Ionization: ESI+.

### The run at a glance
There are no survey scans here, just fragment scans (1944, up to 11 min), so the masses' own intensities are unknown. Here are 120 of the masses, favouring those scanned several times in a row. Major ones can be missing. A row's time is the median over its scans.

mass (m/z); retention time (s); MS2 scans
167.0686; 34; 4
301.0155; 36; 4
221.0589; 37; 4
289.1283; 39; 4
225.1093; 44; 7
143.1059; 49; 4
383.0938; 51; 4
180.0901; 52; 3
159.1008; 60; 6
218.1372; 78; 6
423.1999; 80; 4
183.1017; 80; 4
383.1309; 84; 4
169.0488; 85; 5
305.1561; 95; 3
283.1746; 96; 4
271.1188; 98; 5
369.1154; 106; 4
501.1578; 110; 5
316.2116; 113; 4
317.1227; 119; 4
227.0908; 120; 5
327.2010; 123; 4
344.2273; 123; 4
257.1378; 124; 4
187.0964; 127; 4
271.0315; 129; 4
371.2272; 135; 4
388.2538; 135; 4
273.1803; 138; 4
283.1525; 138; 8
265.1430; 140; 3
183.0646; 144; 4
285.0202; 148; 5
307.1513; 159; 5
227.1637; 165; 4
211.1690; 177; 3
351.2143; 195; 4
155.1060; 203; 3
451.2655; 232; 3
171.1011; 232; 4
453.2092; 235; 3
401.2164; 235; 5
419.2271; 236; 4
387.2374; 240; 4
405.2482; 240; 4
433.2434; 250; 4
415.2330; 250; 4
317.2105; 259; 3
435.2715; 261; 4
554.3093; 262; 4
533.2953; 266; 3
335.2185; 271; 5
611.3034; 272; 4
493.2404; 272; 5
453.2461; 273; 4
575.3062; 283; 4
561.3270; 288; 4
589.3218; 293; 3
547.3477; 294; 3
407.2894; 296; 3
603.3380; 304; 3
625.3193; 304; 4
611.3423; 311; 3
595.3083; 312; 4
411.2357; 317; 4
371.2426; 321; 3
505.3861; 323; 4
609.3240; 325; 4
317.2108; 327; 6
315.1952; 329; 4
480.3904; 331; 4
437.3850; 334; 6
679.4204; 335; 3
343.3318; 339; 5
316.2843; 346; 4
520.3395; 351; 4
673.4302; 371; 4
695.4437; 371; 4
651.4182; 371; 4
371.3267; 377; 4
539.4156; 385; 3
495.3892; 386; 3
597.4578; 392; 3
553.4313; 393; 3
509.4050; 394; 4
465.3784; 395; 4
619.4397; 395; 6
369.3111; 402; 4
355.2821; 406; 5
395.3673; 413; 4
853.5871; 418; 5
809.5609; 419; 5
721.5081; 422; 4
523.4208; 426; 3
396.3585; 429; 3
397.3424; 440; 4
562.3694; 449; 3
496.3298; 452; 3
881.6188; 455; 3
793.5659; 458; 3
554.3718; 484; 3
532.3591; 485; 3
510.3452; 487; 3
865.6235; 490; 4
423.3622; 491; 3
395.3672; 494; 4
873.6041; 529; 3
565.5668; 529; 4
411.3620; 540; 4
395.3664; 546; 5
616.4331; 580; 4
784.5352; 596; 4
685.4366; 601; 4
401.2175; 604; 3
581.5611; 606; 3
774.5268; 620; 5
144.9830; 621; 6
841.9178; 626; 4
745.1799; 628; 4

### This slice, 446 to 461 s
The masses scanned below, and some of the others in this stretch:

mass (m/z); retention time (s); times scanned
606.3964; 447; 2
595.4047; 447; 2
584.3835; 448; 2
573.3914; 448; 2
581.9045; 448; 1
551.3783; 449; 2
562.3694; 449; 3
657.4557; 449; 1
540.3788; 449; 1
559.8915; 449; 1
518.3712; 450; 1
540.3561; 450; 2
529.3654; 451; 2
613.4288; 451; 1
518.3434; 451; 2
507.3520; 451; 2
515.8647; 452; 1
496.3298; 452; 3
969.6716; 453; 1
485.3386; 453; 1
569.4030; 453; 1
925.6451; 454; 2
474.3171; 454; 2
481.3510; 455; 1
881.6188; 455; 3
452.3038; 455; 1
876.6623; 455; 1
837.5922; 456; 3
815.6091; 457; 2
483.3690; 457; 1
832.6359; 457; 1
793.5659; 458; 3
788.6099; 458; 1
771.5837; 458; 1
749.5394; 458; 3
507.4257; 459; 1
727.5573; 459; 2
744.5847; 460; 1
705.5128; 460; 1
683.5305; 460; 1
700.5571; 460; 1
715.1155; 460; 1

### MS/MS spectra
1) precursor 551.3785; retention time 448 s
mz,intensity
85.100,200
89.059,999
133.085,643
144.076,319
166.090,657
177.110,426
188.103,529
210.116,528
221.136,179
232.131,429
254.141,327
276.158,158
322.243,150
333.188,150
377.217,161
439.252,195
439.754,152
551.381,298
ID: Low-mass fragments fit 144.076 C5H10N3O2+, 89.059 C4H9O2+, 85.100 C6H13+. Often a marker: 89.059 (polyethylene glycol unit); isomers are possible.

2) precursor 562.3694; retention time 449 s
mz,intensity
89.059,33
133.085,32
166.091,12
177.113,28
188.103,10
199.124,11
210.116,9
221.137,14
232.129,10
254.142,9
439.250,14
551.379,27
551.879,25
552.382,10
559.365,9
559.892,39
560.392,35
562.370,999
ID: Low-mass fragments fit 89.059 C4H9O2+. Often a marker: 89.059 (polyethylene glycol unit); isomers are possible.

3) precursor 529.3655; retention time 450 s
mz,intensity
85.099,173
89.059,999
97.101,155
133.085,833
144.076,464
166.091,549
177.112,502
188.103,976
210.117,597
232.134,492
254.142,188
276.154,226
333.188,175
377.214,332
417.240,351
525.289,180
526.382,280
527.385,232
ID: Low-mass fragments fit 144.076 C5H10N3O2+, 133.085 C6H13O3+, 97.101 C7H13+, 89.059 C4H9O2+. Often a marker: 133.085 (polyethylene glycol unit), 89.059 (polyethylene glycol unit); isomers are possible.

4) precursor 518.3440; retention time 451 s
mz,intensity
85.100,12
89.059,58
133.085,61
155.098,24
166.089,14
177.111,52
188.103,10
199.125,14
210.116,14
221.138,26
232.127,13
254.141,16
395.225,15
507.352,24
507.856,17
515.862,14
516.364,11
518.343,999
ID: Low-mass fragments fit 133.085 C6H13O3+, 89.059 C4H9O2+. Often a marker: 133.085 (polyethylene glycol unit), 89.059 (polyethylene glycol unit); isomers are possible.

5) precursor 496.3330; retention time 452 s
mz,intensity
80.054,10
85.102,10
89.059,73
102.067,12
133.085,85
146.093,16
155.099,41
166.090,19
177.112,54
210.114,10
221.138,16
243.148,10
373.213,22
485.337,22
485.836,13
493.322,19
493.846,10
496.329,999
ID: Low-mass fragments fit 89.059 C4H9O2+. Often a marker: 89.059 (polyethylene glycol unit); isomers are possible.

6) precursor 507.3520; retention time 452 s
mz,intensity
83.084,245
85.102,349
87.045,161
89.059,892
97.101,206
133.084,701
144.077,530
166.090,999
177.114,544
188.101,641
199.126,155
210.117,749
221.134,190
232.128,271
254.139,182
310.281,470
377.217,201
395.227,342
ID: Low-mass fragments fit 97.101 C7H13+.

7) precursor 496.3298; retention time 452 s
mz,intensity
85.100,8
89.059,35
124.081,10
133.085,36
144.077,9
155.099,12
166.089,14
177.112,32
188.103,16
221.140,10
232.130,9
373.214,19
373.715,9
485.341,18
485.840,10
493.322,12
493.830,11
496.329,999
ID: Low-mass fragments fit 133.085 C6H13O3+, 89.059 C4H9O2+. Often a marker: 133.085 (polyethylene glycol unit), 89.059 (polyethylene glycol unit); isomers are possible.

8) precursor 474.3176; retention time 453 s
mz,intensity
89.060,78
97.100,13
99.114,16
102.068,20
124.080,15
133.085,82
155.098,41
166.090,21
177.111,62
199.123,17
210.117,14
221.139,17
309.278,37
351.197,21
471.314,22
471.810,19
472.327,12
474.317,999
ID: Low-mass fragments fit 89.060 C4H9O2+. Often a marker: 89.060 (polyethylene glycol unit); isomers are possible.

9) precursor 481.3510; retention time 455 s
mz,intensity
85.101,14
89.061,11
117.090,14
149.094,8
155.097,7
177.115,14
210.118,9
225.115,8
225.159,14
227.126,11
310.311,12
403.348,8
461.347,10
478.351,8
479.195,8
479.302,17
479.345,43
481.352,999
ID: Low-mass fragments fit 117.090 C6H13O2+, 85.101 C6H13+.

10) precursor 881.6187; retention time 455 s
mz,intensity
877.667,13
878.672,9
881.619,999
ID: Ion formula probably C44H90NaO15+. This ion alone may not settle the call.

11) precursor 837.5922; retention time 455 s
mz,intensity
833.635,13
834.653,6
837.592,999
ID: Ion formula probably C42H86NaO14+. This ion alone may not settle the call.

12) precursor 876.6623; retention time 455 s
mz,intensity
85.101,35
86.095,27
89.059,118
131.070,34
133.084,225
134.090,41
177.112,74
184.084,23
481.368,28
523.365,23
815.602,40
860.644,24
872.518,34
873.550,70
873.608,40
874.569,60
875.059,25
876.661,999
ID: Ion formula probably C44H94NO15+. This scan alone may not settle the call.

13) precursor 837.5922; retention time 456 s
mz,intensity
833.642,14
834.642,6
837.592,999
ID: Ion formula probably C42H86NaO14+. This ion alone may not settle the call.

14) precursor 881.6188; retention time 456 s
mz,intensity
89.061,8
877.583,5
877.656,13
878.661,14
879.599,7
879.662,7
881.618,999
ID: Ion formula probably C44H90NaO15+. This ion alone may not settle the call.

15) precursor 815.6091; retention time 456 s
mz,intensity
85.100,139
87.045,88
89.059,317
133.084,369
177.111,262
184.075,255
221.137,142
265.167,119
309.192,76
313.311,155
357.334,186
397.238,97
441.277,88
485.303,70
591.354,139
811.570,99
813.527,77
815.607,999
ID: Low-mass fragments fit 89.059 C4H9O2+, 85.100 C6H13+. Often a marker: 89.059 (polyethylene glycol unit); isomers are possible.

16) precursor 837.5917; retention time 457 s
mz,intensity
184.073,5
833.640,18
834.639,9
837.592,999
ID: Ion formula probably C42H86NaO14+. This ion alone may not settle the call.

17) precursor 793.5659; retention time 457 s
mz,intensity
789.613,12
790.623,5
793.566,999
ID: Ion formula probably C40H82NaO13+. This ion alone may not settle the call.

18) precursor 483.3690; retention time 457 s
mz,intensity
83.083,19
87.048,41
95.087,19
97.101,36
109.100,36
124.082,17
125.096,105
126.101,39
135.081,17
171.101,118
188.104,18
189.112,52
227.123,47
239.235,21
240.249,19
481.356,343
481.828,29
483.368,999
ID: Ion formula probably C28H51O6+. This scan alone may not settle the call.

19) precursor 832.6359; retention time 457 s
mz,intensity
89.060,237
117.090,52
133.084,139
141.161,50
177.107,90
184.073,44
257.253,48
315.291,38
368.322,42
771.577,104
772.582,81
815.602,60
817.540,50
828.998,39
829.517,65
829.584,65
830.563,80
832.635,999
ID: Ion formula probably C42H90NO14+. This scan alone may not settle the call.

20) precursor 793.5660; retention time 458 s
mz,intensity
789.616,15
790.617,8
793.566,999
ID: Ion formula probably C40H82NaO13+. This ion alone may not settle the call.

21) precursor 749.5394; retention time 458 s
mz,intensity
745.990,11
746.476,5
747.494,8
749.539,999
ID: Ion formula probably C38H78NaO12+. This ion alone may not settle the call.

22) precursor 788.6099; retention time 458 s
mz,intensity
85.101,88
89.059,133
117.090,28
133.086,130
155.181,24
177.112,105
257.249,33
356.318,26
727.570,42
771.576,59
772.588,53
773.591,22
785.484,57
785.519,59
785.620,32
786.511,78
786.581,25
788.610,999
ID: C40H86NO13+; most likely C40H82O13 as [M+NH4]+. No structure assigned.

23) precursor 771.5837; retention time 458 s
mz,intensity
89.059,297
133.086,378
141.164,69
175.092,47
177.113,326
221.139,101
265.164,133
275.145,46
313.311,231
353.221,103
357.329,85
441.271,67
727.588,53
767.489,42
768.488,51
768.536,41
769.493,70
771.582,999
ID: Appears at about the same time as scan 22, and together they fit one molecule, C40H82O13, as [M+NH4]+ there and [M+H]+ here. The ion is then C40H83O13+.

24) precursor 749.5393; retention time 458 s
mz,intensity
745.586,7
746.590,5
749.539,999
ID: Ion formula probably C38H78NaO12+. This ion alone may not settle the call.

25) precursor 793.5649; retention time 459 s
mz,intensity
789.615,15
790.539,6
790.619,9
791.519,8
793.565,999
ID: Appears at about the same time as scan 22, and the two masses fit one molecule, C40H82O13, as [M+NH4]+ there and [M+Na]+ here. That would make the ion C40H82NaO13+.

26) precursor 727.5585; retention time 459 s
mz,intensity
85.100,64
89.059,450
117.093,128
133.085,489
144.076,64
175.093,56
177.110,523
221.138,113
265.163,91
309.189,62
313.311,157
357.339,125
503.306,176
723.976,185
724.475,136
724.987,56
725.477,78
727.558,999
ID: Ion formula probably C38H79O12+. This scan alone may not settle the call.

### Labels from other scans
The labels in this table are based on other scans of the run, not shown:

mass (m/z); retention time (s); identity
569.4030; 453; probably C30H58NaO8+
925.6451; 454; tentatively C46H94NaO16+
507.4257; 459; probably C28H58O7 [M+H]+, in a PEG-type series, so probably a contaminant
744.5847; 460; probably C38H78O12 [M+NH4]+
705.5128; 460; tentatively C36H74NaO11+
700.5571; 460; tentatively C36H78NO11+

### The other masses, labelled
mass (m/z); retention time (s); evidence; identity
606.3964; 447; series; likely a PEG-type polymer or detergent, in a series with steps of C2H4O
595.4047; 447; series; likely a PEG-type polymer or detergent, in a series with steps of C2H4O
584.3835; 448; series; likely a PEG-type polymer or detergent, in a series with steps of C2H4O
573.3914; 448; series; likely a PEG-type polymer or detergent, in a series with steps of C2H4O
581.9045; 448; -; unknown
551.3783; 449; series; likely a PEG-type polymer or detergent, in a series with steps of C2H4O
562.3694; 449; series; likely a PEG-type polymer or detergent, in a series with steps of C2H4O
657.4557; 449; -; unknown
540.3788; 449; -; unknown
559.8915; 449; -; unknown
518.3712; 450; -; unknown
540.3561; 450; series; likely a PEG-type polymer or detergent, in a series with steps of C2H4O
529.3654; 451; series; likely a PEG-type polymer or detergent, in a series with steps of C2H4O
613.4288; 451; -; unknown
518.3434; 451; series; likely a PEG-type polymer or detergent, in a series with steps of C2H4O
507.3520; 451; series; likely a PEG-type polymer or detergent, in a series with steps of C2H4O
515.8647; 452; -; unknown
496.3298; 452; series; likely a PEG-type polymer or detergent, in a series with steps of C2H4O
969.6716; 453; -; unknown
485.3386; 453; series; likely a PEG-type polymer or detergent, in a series with steps of C2H4O
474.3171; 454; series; likely a PEG-type polymer or detergent, in a series with steps of C2H4O
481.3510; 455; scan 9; unknown
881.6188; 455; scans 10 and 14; tentatively C44H90NaO15+
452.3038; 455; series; likely a PEG-type polymer or detergent, in a series with steps of C2H4O
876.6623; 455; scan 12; tentatively C44H94NO15+
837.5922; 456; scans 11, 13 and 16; tentatively C42H86NaO14+
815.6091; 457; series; likely a PEG-type polymer or detergent, in a series with steps of C2H4O
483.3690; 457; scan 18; tentatively C28H51O6+
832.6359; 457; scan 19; tentatively C42H90NO14+
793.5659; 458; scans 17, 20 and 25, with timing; probably [M+Na]+ of the molecule that gives 788.6099 (C40H82O13)
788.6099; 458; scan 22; probably C40H82O13 [M+NH4]+
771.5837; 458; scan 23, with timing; probably [M+H]+ of the molecule that gives 788.6099 (C40H82O13)
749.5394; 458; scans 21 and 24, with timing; probably [M+Na]+ of the molecule that gives 744.5847 (C38H78O12)
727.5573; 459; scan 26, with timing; probably [M+H]+ of the molecule that gives 744.5847 (C38H78O12)
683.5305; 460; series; likely a PEG-type polymer or detergent, in a series with steps of C2H4O
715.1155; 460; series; likely a PEG-type polymer or detergent, in a series with steps of C2H4O

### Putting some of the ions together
- At 458 s, 3 masses probably come from one molecule, C40H82O13: 788.6099 [M+NH4]+, 771.5837 [M+H]+ and 793.5659 [M+Na]+.
- At 460 s, 3 masses probably come from one molecule, C38H78O12: 744.5847 [M+NH4]+, 727.5573 [M+H]+ and 749.5394 [M+Na]+.